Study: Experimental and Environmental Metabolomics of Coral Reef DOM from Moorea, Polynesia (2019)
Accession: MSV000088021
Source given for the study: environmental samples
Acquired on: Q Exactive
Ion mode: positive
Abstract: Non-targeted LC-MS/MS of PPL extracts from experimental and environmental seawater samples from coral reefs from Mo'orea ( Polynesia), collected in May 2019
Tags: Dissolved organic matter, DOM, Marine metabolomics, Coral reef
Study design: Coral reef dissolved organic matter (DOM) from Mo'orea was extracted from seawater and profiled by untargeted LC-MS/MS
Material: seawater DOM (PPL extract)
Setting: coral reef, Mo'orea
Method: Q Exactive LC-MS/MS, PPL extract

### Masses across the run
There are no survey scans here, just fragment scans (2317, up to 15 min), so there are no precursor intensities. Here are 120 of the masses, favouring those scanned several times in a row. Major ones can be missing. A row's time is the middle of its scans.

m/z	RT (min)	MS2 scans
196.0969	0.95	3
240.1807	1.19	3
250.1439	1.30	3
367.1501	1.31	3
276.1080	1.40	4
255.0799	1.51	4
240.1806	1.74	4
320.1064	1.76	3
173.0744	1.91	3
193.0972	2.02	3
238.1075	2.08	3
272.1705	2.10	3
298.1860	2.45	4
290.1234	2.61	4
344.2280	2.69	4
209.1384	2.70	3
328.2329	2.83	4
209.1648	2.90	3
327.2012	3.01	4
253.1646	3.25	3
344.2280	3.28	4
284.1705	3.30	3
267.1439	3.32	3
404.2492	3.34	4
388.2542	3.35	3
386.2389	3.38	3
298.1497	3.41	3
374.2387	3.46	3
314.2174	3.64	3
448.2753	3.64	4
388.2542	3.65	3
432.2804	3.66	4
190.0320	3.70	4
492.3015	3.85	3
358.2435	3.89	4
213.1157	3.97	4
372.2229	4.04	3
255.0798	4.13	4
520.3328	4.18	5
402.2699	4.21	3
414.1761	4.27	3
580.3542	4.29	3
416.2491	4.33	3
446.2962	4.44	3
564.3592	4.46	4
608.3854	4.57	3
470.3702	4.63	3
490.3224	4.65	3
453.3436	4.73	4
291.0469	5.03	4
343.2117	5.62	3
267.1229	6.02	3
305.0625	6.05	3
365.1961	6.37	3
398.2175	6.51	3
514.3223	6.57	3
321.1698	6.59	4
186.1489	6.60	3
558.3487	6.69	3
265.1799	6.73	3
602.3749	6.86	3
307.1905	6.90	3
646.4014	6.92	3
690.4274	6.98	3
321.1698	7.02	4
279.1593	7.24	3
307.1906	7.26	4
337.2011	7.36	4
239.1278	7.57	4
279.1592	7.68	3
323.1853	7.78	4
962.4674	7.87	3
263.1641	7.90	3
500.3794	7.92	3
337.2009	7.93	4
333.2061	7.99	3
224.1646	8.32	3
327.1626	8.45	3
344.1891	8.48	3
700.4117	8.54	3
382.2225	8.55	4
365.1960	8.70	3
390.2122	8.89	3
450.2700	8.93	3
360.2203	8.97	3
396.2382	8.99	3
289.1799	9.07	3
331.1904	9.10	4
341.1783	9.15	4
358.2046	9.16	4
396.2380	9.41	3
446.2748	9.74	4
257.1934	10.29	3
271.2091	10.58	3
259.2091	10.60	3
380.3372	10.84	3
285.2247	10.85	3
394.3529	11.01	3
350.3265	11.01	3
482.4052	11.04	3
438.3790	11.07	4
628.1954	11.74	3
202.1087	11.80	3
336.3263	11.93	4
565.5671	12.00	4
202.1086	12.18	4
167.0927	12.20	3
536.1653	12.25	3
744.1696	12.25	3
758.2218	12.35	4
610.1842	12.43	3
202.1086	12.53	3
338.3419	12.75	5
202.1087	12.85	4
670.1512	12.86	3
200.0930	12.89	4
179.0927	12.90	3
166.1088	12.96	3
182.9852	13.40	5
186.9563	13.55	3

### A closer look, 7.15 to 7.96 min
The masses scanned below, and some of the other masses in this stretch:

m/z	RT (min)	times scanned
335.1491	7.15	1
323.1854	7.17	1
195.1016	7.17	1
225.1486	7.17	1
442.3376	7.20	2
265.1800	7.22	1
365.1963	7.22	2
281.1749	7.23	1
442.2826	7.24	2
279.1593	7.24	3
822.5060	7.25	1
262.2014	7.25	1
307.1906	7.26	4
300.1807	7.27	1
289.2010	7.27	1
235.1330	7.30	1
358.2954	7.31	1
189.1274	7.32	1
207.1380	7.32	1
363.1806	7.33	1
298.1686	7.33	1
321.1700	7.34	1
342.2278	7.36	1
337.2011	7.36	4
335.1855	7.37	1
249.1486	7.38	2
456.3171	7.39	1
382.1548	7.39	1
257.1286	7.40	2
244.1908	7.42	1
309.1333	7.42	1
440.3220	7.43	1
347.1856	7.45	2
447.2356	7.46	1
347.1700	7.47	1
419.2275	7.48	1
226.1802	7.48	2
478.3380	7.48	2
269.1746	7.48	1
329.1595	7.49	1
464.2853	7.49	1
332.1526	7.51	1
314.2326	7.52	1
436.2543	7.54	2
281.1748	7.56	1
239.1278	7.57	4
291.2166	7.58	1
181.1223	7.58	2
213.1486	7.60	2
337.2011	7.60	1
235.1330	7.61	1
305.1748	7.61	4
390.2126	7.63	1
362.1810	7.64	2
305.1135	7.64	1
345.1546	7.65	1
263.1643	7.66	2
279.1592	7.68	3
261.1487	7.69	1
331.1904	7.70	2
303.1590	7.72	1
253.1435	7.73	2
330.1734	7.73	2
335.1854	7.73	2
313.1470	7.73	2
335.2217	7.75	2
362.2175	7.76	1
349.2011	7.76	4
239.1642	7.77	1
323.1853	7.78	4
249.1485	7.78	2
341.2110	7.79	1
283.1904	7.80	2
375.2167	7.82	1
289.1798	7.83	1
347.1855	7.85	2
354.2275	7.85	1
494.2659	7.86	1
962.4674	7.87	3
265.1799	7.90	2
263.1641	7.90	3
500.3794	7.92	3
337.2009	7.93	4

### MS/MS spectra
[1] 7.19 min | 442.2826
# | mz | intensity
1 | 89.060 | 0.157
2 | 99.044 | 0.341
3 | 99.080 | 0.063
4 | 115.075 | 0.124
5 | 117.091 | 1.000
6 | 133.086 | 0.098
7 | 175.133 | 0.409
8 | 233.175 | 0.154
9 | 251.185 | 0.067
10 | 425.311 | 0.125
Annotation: Small ions: 133.086 C6H13O3+, 117.091 C6H13O2+, 115.075 C6H11O2+, 99.080 C6H11O+, 99.044 C5H7O2+, 89.060 C4H9O2+.

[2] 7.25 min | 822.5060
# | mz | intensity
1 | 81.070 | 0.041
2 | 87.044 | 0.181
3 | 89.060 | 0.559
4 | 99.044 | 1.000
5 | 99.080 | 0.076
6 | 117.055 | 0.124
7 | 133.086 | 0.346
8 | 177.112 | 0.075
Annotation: C37H76NO18+; most likely C37H72O18 as [M+NH4]+. No structure assigned. Confidence 0.90.
Peaks: 177.112: C8H17O4+; 133.086: C6H13O3+; 117.055: C5H9O3+; 99.080: C6H11O+; 99.044: C5H7O2+; 89.060: C4H9O2+; 87.044: C4H7O2+; 81.070: C6H9+

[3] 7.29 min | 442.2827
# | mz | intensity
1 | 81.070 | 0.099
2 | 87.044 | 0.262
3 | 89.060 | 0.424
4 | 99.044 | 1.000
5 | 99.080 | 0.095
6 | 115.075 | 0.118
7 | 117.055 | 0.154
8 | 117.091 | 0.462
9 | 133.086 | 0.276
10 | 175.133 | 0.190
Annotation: Tentative composition C20H44NO7S+. Another ion of the same compound would help confirm this. Confidence 0.54.
Peaks: 175.133: C9H19O3+; 133.086: C6H13O3+; 117.091: C6H13O2+; 117.055: C5H9O3+; 115.075: C6H11O2+; 99.080: C6H11O+; 99.044: C5H7O2+; 89.060: C4H9O2+; 87.044: C4H7O2+; 81.070: C6H9+

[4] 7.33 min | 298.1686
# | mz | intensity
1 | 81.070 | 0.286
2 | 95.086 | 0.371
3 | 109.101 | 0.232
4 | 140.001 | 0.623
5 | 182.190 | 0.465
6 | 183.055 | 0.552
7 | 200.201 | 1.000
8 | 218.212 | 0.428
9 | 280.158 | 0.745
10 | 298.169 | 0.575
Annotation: C12H28NO5S+; most likely C12H27NO5S as [M+H]+. No structure assigned. Confidence 0.85.
Peaks: 298.169: C12H28NO5S+ precursor; 280.158: C12H26NO4S+ loss of H2O; 218.212: C12H28NO2+ loss of SO3; 200.201: C12H26NO+ loss of H2O4S; 140.001: C2H6NO4S+; 109.101: C8H13+; 95.086: C7H11+; 81.070: C6H9+

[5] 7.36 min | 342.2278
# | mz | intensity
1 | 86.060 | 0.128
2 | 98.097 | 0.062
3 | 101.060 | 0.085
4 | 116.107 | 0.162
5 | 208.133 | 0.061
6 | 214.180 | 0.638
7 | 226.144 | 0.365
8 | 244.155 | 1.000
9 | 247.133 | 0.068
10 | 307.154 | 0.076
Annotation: Tentative composition C18H32NO5+. Confidence 0.61.
Peaks: 247.133: C15H19O3+; 244.155: C12H22NO4+ loss of C6H10O; 226.144: C12H20NO3+; 214.180: C12H24NO2+; 208.133: C12H18NO2+; 116.107: C6H14NO+; 101.060: C5H9O2+; 98.097: C6H12N+; 86.060: C4H8NO+

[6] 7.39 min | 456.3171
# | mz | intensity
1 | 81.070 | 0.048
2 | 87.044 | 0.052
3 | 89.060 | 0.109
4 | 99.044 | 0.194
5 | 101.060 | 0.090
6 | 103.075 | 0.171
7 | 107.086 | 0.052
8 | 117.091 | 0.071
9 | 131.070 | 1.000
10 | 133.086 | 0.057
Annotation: C21H46NO9+; most likely C21H42O9 as [M+NH4]+. No structure assigned. This scan alone may not settle the call. Confidence 0.75.
Possible structures for C21H42O9 [M+NH4]+ (probability): CC(O)COC(C)COC(C)COC(C)COC(C)COC(C)COC(C)C(=O)O (in silico) 0.14; CC(O)COC(C)COC(C)COC(C)COC(C)COC(C)COCCC(=O)O 0.03; not listed 0.83
Peaks: 133.086: C6H13O3+; 131.070: C6H11O3+; 117.091: C6H13O2+; 107.086: C8H11+; 103.075: C5H11O2+; 101.060: C5H9O2+; 99.044: C5H7O2+; 89.060: C4H9O2+; 87.044: C4H7O2+; 81.070: C6H9+

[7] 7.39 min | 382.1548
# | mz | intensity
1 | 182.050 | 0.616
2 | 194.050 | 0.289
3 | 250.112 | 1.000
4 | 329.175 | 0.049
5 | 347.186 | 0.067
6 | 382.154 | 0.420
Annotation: [M+H]+ of C16H23N5O4S, probably CSc1nc(NCC=C(C)C)c2ncn(C3OC(CO)C(O)C3O)c2n1. Confidence 0.72. Likely class: Purine nucleosides.
Possible structures for C16H23N5O4S [M+H]+ (probability): CSc1nc(NCC=C(C)C)c2ncn(C3OC(CO)C(O)C3O)c2n1 0.72; not listed 0.28
Peaks: 382.154: C16H24N5O4S+ precursor; 250.112: C11H16N5S+ (piece *n1cnc2c(NCC=C(C)C)nc(SC)nc21); 194.050: C7H8N5S+; 182.050: C6H8N5S+

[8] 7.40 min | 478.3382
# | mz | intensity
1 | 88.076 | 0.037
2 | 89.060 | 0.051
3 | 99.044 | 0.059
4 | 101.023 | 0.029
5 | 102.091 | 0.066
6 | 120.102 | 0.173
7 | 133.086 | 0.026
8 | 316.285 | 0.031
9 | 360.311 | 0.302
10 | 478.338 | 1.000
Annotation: Tentative composition C24H48NO8+. Another ion of the same compound would help confirm this. Confidence 0.69.
Peaks: 478.338: C24H48NO8+ precursor; 360.311: C20H42NO4+; 316.285: C18H38NO3+; 133.086: C6H13O3+; 120.102: C5H14NO2+; 102.091: C5H12NO+; 101.023: C4H5O3+; 99.044: C5H7O2+; 89.060: C4H9O2+; 88.076: C4H10NO+

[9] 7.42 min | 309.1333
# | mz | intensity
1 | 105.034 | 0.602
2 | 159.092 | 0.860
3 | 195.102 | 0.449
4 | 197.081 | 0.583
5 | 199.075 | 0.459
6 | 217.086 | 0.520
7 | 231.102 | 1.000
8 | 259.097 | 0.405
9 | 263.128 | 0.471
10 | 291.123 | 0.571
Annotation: C16H21O6+; most likely C16H20O6 as [M+H]+. No structure assigned. Confidence 0.80.
Possible structures for C16H20O6 [M+H]+ (probability): COC1=C(OC)C(=O)C(CC=C(C)CCC(=O)O)=C(C)C1=O 0.10; COC1=C(OC)C(=O)C(CCC2(C)CCC(=O)O2)=C(C)C1=O 0.07; COCC12C(=O)C(OC)=CC(=O)C1CC=C(C)C2CC(=O)O 0.05; not listed 0.78
Peaks: 291.123: C16H19O5+ loss of H2O; 263.128: C15H19O4+ loss of CH2O2; 259.097: C15H15O4+; 231.102: C14H15O3+ loss of C2H6O3; 217.086: C13H13O3+ loss of C3H8O3; 199.075: C13H11O2+; 197.081: C10H13O4+; 195.102: C11H15O3+; 105.034: C7H5O+

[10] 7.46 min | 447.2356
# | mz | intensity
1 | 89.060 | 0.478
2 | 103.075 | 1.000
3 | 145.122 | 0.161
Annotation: Formula candidates: C18H40O10P+ 0.18; C23H36NaO7+ 0.13. Small ions: 145.122 C8H17O2+, 103.075 C5H11O2+, 89.060 C4H9O2+.

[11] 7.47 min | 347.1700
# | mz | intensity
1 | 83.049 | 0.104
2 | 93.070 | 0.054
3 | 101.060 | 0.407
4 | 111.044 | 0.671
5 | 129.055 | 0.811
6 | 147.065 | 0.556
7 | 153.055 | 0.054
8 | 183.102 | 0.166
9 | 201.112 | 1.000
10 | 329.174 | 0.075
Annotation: C16H27O8+; most likely C16H26O8 as [M+H]+. No structure assigned. Confidence 0.89.
Possible structures for C16H26O8 [M+H]+ (probability): 6-[4-(5-carboxypentanoyloxy)butoxy]-6-oxohexanoic acid, O=C(O)CCCCC(=O)OCCCCOC(=O)CCCCC(=O)O 0.41; 6-[3-(5-carboxypentanoyloxy)butoxy]-6-oxohexanoic acid, CC(CCOC(=O)CCCCC(=O)O)OC(=O)CCCCC(=O)O 0.15; CC(COC(=O)CCCCC(=O)O)COC(=O)CCCCC(=O)O 0.05; not listed 0.39
Peaks: 201.112: C10H17O4+; 183.102: C10H15O3+; 153.055: C8H9O3+; 147.065: C6H11O4+; 129.055: C6H9O3+; 111.044: C6H7O2+; 101.060: C5H9O2+; 93.070: C7H9+; 83.049: C5H7O+

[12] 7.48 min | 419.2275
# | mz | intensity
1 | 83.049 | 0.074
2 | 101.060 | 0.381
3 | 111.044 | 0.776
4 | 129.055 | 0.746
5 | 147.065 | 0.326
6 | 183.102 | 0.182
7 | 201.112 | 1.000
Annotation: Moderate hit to (AA-BD)2 linear, O=C(O)CCCCC(=O)OCCCCOC(=O)CCCCC(=O)OCCCCO; C20H34O9 as [M+H]+. The formula is firmer than the structure.
Peaks: 201.112: C10H17O4+; 183.102: C10H15O3+; 147.065: C6H11O4+; 129.055: C6H9O3+; 111.044: C6H7O2+; 101.060: C5H9O2+; 83.049: C5H7O+

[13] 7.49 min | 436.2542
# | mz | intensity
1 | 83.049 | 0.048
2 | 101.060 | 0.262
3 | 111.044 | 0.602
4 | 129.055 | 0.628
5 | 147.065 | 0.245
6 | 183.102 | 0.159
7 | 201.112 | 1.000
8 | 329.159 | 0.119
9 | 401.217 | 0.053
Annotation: Comes out with scan 12, and together they fit one molecule, C20H34O9, as [M+H]+ there and [M+NH4]+ here. Tentatively (AA-BD)2 linear, O=C(O)CCCCC(=O)OCCCCOC(=O)CCCCC(=O)OCCCCO (C20H34O9, [M+NH4]+). Confidence 0.63. Likely class: Hydroxy acids and derivatives.
Possible structures for C20H34O9 [M+NH4]+ (probability): (AA-BD)2 linear, O=C(O)CCCCC(=O)OCCCCOC(=O)CCCCC(=O)OCCCCO 0.63; not listed 0.37
Peaks: 401.217: C20H33O8+ loss of H2O + NH3; 201.112: C10H17O4+; 183.102: C10H15O3+; 147.065: C6H11O4+; 129.055: C6H9O3+; 111.044: C6H7O2+; 101.060: C5H9O2+; 83.049: C5H7O+

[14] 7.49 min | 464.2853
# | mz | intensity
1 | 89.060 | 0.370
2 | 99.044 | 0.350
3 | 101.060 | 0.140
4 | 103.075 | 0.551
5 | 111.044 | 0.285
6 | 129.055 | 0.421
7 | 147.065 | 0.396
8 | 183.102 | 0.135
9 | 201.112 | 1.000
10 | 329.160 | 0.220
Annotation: C22H42NO9+; most likely C22H38O9 as [M+NH4]+. No structure assigned. Confidence 0.86.
Peaks: 201.112: C10H17O4+; 183.102: C10H15O3+; 147.065: C6H11O4+; 129.055: C6H9O3+; 111.044: C6H7O2+; 103.075: C5H11O2+; 101.060: C5H9O2+; 99.044: C5H7O2+; 89.060: C4H9O2+

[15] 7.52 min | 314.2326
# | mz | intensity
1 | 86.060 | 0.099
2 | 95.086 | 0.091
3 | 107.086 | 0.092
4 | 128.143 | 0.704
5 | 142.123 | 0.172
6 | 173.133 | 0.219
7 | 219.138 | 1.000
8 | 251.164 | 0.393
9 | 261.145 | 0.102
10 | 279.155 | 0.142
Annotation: Tentative composition C17H32NO4+. Confidence 0.84.
Peaks: 251.164: C15H23O3+; 219.138: C14H19O2+; 107.086: C8H11+; 95.086: C7H11+

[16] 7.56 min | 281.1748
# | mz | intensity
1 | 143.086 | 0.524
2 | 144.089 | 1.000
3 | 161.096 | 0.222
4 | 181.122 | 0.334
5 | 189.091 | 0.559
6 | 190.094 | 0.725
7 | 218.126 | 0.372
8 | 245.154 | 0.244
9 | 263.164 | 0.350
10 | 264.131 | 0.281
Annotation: C16H25O4+; most likely C16H24O4 as [M+H]+. No structure assigned. Confidence 0.84.
Peaks: 263.164: C16H23O3+ loss of H2O; 245.154: C16H21O2+ loss of 2 H2O; 181.122: C11H17O2+; 161.096: C11H13O+; 143.086: C11H11+

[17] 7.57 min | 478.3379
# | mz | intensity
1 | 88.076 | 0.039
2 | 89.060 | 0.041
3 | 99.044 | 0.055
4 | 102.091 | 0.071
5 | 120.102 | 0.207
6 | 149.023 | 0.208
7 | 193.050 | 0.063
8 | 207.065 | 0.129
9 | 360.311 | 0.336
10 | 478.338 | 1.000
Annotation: Tentative composition C24H48NO8+. Another ion of the same compound would help confirm this. Confidence 0.53.
Peaks: 478.338: C24H48NO8+ precursor; 360.311: C20H42NO4+; 207.065: C11H11O4+; 193.050: C10H9O4+; 149.023: C8H5O3+; 120.102: C5H14NO2+; 102.091: C5H12NO+; 99.044: C5H7O2+; 89.060: C4H9O2+; 88.076: C4H10NO+

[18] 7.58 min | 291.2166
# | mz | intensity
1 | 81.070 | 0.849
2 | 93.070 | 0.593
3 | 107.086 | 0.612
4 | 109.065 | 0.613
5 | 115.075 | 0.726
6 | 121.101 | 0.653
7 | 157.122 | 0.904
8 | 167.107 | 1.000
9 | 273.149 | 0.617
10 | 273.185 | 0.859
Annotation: Tentative composition C15H31O5+. This scan alone may not settle the call. Confidence 0.74.
Peaks: 157.122: C9H17O2+; 121.101: C9H13+; 115.075: C6H11O2+; 109.065: C7H9O+; 107.086: C8H11+; 93.070: C7H9+; 81.070: C6H9+

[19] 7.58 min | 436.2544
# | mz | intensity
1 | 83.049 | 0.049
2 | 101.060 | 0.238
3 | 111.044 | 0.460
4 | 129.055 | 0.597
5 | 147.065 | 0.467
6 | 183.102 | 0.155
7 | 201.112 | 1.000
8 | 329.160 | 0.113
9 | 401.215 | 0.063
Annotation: Comes out with scan 12, and the two masses fit one molecule, C20H34O9, as [M+H]+ there and [M+NH4]+ here. Tentatively (AA-BD)2 linear, O=C(O)CCCCC(=O)OCCCCOC(=O)CCCCC(=O)OCCCCO (C20H34O9, [M+NH4]+). Confidence 0.62. Likely class: Hydroxy acids and derivatives.
Possible structures for C20H34O9 [M+NH4]+ (probability): (AA-BD)2 linear, O=C(O)CCCCC(=O)OCCCCOC(=O)CCCCC(=O)OCCCCO 0.62; not listed 0.38
Peaks: 201.112: C10H17O4+; 183.102: C10H15O3+; 147.065: C6H11O4+; 129.055: C6H9O3+; 111.044: C6H7O2+; 101.060: C5H9O2+; 83.049: C5H7O+

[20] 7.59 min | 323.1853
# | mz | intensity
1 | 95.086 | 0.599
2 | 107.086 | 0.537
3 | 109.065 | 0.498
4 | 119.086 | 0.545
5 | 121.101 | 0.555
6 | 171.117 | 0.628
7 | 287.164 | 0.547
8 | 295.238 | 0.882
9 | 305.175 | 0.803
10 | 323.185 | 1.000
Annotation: Ion formula C18H27O5+; adduct and structure open. Confidence 0.99.
Possible structures for C18H26O5 [M+H]+ (probability): C=CCCC1C(=O)OC2OC3(C)CCC4C(C)CCC1C24OO3 0.17; C=C1COC2OC3OC4(C)CCC5C(C)CCC(C12C)C35OO4 0.04; not listed 0.79
Peaks: 323.185: C18H27O5+ precursor; 305.175: C18H25O4+ loss of H2O; 287.164: C18H23O3+ loss of 2 H2O; 171.117: C13H15+; 121.101: C9H13+; 119.086: C9H11+; 109.065: C7H9O+; 107.086: C8H11+; 95.086: C7H11+

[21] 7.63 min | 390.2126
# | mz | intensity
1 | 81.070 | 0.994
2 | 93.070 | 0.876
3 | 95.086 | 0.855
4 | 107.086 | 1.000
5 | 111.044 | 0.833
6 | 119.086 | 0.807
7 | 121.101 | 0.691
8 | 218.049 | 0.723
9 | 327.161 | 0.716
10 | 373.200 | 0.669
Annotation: Tentative composition C18H32NO8+. Confidence 0.55.
Peaks: 121.101: C9H13+; 119.086: C9H11+; 111.044: C6H7O2+; 107.086: C8H11+; 95.086: C7H11+; 93.070: C7H9+; 81.070: C6H9+

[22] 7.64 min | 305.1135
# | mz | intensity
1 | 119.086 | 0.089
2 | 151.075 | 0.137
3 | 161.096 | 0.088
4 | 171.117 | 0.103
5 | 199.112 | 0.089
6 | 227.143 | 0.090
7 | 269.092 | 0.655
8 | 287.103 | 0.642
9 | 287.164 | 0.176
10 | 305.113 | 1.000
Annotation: Tentative composition C15H17N2O5+. Confidence 0.61.
Peaks: 305.113: C15H17N2O5+ precursor; 287.103: C15H15N2O4+ loss of H2O; 269.092: C15H13N2O3+ loss of 2 H2O; 199.112: C14H15O+; 171.117: C13H15+; 161.096: C11H13O+; 151.075: C9H11O2+; 119.086: C9H11+

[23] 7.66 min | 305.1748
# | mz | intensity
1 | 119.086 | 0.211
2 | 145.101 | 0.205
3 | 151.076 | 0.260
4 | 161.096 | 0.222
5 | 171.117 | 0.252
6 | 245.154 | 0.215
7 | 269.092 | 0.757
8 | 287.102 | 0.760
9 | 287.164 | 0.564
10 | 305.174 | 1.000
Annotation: Ion formula C18H25O4+; adduct and structure open. Confidence 1.00.
Peaks: 305.174: C18H25O4+ precursor; 287.164: C18H23O3+ loss of H2O; 245.154: C16H21O2+ loss of C2H4O2; 171.117: C13H15+; 161.096: C11H13O+; 151.076: C9H11O2+; 145.101: C11H13+; 119.086: C9H11+

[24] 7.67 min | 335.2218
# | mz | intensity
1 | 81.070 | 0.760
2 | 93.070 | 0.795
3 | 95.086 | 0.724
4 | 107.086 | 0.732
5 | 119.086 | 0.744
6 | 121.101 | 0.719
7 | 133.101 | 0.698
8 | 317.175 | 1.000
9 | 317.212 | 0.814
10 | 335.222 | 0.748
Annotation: C20H31O4+; most likely C20H30O4 as [M+H]+. No structure assigned. Confidence 0.84.
Peaks: 335.222: C20H31O4+ precursor; 317.212: C20H29O3+ loss of H2O; 133.101: C10H13+; 121.101: C9H13+; 119.086: C9H11+; 107.086: C8H11+; 95.086: C7H11+; 93.070: C7H9+; 81.070: C6H9+

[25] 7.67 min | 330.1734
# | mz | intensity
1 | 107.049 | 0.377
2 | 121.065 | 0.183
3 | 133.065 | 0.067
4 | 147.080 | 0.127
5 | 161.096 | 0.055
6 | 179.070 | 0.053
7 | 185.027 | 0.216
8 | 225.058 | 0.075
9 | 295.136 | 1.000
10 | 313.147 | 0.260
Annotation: Ion formula C16H28NO4S+; adduct and structure open. Confidence 1.00.
Peaks: 313.147: C16H25O4S+ loss of NH3; 295.136: C16H23O3S+ loss of H2O + NH3; 185.027: C8H9O3S+; 179.070: C10H11O3+; 161.096: C11H13O+; 147.080: C10H11O+; 133.065: C9H9O+; 121.065: C8H9O+; 107.049: C7H7O+

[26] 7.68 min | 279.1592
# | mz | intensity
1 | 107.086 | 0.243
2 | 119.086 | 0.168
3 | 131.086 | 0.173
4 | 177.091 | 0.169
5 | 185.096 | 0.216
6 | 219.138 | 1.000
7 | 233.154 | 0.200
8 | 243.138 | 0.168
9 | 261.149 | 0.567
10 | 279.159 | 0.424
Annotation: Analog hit: Dihydroartemisinin | CC1CCC2C(C)C(O)OC3OC4(C)CCC1C32OO4 | [M+H-H2O]+ | delta +12.0000 | +C. Ion formula C16H23O4+. Treat the relationship as a lead only.
Peaks: 279.159: C16H23O4+ precursor; 261.149: C16H21O3+ loss of H2O; 243.138: C16H19O2+ loss of 2 H2O; 233.154: C15H21O2+ loss of CH2O2; 219.138: C14H19O2+ loss of C2H4O2; 185.096: C13H13O+; 131.086: C10H11+; 119.086: C9H11+; 107.086: C8H11+

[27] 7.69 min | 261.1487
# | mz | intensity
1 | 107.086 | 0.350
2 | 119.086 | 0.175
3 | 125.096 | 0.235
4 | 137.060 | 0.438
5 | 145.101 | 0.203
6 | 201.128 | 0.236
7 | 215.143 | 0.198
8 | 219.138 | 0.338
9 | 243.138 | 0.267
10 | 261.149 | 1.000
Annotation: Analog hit: Dihydroartemisinin | CC1CCC2C(C)C(O)OC3OC4(C)CCC1C32OO4 | [M+H-2H2O]+ | delta +12.0000 | +C. Ion formula C16H21O3+. Treat the relationship as a lead only.
Peaks: 261.149: C16H21O3+ precursor; 243.138: C16H19O2+ loss of H2O; 215.143: C15H19O+ loss of CH2O2; 201.128: C14H17O+ loss of C2H4O2; 145.101: C11H13+; 137.060: C8H9O2+; 119.086: C9H11+; 107.086: C8H11+

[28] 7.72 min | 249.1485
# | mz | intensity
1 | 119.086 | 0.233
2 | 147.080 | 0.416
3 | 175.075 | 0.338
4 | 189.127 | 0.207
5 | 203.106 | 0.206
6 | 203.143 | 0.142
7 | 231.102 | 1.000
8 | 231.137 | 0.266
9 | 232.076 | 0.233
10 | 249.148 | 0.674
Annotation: C15H21O3+; most likely C15H20O3 as [M+H]+. No structure assigned. Confidence 0.77.
Peaks: 249.148: C15H21O3+ precursor; 203.143: C14H19O+ loss of CH2O2; 203.106: C13H15O2+ loss of C2H6O; 189.127: C13H17O+ loss of C2H4O2; 175.075: C11H11O2+ loss of C4H10O; 147.080: C10H11O+; 119.086: C9H11+

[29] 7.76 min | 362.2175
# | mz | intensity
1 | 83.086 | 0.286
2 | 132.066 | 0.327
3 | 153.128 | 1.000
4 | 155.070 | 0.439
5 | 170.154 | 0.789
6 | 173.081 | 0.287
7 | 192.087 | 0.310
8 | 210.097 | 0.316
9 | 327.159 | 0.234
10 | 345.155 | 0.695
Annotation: C17H32NO7+; most likely C17H31NO7 as [M+H]+. No structure assigned. Confidence 0.72.
Peaks: 210.097: C7H16NO6+; 192.087: C7H14NO5+; 173.081: C8H13O4+; 170.154: C10H20NO+; 155.070: C8H11O3+; 153.128: C10H17O+; 132.066: C5H10NO3+; 83.086: C6H11+

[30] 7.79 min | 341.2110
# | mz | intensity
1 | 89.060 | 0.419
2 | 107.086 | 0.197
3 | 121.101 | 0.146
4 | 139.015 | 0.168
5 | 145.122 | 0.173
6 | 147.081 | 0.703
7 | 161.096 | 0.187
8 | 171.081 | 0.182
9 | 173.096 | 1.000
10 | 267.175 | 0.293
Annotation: Ion formula C22H29O3+; adduct and structure open. Confidence 1.00. Likely class: Steroids and steroid derivatives.
Peaks: 267.175: C19H23O+ loss of C3H6O2; 173.096: C12H13O+; 171.081: C12H11O+; 161.096: C11H13O+; 147.081: C10H11O+; 145.122: C8H17O2+; 121.101: C9H13+; 107.086: C8H11+

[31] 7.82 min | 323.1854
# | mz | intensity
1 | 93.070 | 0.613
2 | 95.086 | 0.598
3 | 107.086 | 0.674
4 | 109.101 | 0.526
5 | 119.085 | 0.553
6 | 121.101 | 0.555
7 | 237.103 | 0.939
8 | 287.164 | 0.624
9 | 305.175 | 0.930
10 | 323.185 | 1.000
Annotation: C18H27O5+; most likely C18H26O5 as [M+H]+. No structure assigned. Confidence 0.84.
Possible structures for C18H26O5 [M+H]+ (probability): CC=CCC1C(=O)OC2OC3(C)CCC4C(C)CCC1C24OO3 0.19; C=C1COC2OC3OC4(C)CCC5C(C)CCC(C12C)C35OO4 0.05; Barbacenic acid, CC1(CC(=O)O)C(=O)CCC2(C)C1CCC1(O)C(=O)CCC12C 0.04; CC1=C2CC3(C)C(C)CCC4OC(=O)CC1OC2(CO)CC43O 0.04; not listed 0.68
Peaks: 323.185: C18H27O5+ precursor; 305.175: C18H25O4+ loss of H2O; 287.164: C18H23O3+ loss of 2 H2O; 121.101: C9H13+; 119.085: C9H11+; 109.101: C8H13+; 107.086: C8H11+; 95.086: C7H11+; 93.070: C7H9+

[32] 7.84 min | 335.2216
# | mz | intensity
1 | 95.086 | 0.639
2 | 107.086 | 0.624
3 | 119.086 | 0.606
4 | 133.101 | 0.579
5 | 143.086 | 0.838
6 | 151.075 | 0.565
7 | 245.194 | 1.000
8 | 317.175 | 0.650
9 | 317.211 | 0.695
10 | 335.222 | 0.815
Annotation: C20H31O4+; most likely C20H30O4 as [M+H]+. No structure assigned. Confidence 0.72.
Possible structures for C20H30O4 [M+H]+ (probability): trochelioid B, CC1=CCCC(C)(O)C(O)CCC(C)=CC2OC(=O)C(C)=C2CC1 0.06; C=C1CCC2(O)C(=C)COC2C=C(C)CCC2OC1CCC2(C)O 0.04; not listed 0.90
Peaks: 335.222: C20H31O4+ precursor; 317.211: C20H29O3+ loss of H2O; 151.075: C9H11O2+; 143.086: C11H11+; 133.101: C10H13+; 119.086: C9H11+; 107.086: C8H11+; 95.086: C7H11+

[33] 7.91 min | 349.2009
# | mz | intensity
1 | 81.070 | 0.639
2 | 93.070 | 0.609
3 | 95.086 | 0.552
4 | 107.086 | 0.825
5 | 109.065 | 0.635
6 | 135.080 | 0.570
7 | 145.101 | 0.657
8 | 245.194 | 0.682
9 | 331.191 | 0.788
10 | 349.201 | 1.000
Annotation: C20H29O5+; most likely C20H28O5 as [M+H]+. No structure assigned. Confidence 0.87.
Peaks: 349.201: C20H29O5+ precursor; 331.191: C20H27O4+ loss of H2O; 145.101: C11H13+; 135.080: C9H11O+; 109.065: C7H9O+; 107.086: C8H11+; 95.086: C7H11+; 93.070: C7H9+; 81.070: C6H9+

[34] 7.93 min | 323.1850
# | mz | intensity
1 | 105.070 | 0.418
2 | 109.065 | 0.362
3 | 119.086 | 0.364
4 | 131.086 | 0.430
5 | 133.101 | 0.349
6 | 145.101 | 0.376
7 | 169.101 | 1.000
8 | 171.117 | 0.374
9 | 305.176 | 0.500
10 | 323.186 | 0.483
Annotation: C18H27O5+; most likely C18H26O5 as [M+H]+. No structure assigned. Confidence 0.88.
Peaks: 323.186: C18H27O5+ precursor; 171.117: C13H15+; 169.101: C13H13+; 145.101: C11H13+; 133.101: C10H13+; 131.086: C10H11+; 119.086: C9H11+; 109.065: C7H9O+; 105.070: C8H9+

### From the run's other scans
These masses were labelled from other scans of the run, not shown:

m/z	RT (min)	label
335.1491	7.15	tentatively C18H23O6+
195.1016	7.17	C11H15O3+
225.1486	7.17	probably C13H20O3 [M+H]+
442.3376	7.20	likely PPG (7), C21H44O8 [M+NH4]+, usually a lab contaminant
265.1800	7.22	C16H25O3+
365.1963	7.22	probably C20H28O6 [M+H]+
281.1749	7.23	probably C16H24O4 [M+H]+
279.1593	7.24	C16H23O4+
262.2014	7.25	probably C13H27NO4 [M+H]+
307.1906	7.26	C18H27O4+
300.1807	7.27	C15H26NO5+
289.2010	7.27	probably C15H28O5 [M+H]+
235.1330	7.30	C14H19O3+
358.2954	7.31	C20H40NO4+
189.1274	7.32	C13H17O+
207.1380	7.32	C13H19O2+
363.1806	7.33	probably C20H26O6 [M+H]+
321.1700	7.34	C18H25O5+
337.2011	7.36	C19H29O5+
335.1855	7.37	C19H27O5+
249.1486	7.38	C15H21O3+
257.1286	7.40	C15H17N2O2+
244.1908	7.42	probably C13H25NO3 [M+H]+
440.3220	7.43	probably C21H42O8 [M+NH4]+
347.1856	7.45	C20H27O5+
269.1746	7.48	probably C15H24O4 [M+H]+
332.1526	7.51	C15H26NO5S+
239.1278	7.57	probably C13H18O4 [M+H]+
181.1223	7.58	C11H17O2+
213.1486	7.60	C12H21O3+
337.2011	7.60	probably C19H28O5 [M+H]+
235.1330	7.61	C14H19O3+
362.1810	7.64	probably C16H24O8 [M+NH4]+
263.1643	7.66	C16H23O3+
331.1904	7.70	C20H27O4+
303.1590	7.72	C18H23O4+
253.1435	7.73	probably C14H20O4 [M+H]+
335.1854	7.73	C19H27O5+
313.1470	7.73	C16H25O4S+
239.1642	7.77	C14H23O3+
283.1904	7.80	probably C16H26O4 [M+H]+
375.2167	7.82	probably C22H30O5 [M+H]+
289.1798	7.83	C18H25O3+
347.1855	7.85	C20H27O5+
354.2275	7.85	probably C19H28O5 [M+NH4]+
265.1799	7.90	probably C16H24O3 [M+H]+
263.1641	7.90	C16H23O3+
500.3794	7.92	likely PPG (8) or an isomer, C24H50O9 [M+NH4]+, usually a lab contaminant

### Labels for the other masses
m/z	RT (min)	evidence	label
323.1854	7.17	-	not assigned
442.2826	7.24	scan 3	tentatively C20H44NO7S+
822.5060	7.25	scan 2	probably C37H72O18 [M+NH4]+, in a PEG-type series, so probably a contaminant
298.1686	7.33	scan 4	probably C12H27NO5S [M+H]+
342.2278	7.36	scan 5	tentatively C18H32NO5+
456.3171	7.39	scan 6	probably C21H42O9 [M+NH4]+
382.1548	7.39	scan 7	likely CSc1nc(NCC=C(C)C)c2ncn(C3OC(CO)C(O)C3O)c2n1, C16H23N5O4S [M+H]+
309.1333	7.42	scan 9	probably C16H20O6 [M+H]+
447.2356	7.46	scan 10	not assigned
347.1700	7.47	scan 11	probably C16H26O8 [M+H]+
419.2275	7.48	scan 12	tentatively (AA-BD)2 linear or an isomer, C20H34O9 [M+H]+, usually a lab contaminant
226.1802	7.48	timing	probably [M+H-H2O]+ of the molecule that gives 244.1908 (C13H25NO3)
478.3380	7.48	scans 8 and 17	tentatively C24H48NO8+
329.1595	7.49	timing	probably [M+H-H2O]+ of the molecule that gives 347.1700 (C16H26O8)
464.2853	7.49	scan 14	probably C22H38O9 [M+NH4]+
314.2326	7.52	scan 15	tentatively C17H32NO4+
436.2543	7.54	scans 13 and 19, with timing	probably [M+NH4]+ of the molecule that gives 419.2275 (tentatively (AA-BD)2 linear or an isomer), usually a lab contaminant
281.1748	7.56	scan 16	probably C16H24O4 [M+H]+
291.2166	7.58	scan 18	tentatively C15H31O5+
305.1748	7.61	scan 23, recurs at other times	C18H25O4+ (perhaps background, or a peak's tail)
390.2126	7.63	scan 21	tentatively C18H32NO8+
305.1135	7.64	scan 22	tentatively C15H17N2O5+
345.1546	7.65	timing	probably [M+H]+ of the molecule that gives 362.1810 (C16H24O8)
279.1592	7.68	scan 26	C16H23O4+
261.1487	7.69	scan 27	C16H21O3+
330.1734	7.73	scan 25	C16H28NO4S+
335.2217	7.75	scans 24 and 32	probably C20H30O4 [M+H]+
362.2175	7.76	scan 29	probably C17H31NO7 [M+H]+
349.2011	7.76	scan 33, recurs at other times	probably C20H28O5 [M+H]+ (perhaps background, or a peak's tail)
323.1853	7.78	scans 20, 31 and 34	probably C18H26O5 [M+H]+
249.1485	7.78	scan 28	probably C15H20O3 [M+H]+
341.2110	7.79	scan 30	C22H29O3+
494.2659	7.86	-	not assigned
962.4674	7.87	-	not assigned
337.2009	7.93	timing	probably [M+H]+ of the molecule that gives 354.2275 (C19H28O5)

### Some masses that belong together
- At 7.42 min, 2 masses probably come from one molecule, C13H25NO3: 244.1908 [M+H]+ and 226.1802 [M+H-H2O]+.
- At 7.47 min, 2 masses probably come from one molecule, C16H26O8: 347.1700 [M+H]+ and 329.1595 [M+H-H2O]+.
- At 7.48 min, 2 masses probably come from one molecule, tentatively (AA-BD)2 linear or an isomer (C20H34O9), usually a lab contaminant: 419.2275 [M+H]+ and 436.2543 [M+NH4]+.
- At 7.64 min, 2 masses probably come from one molecule, C16H24O8: 362.1810 [M+NH4]+ and 345.1546 [M+H]+.
- At 7.85 min, 2 masses probably come from one molecule, C19H28O5: 354.2275 [M+NH4]+ and 337.2009 [M+H]+.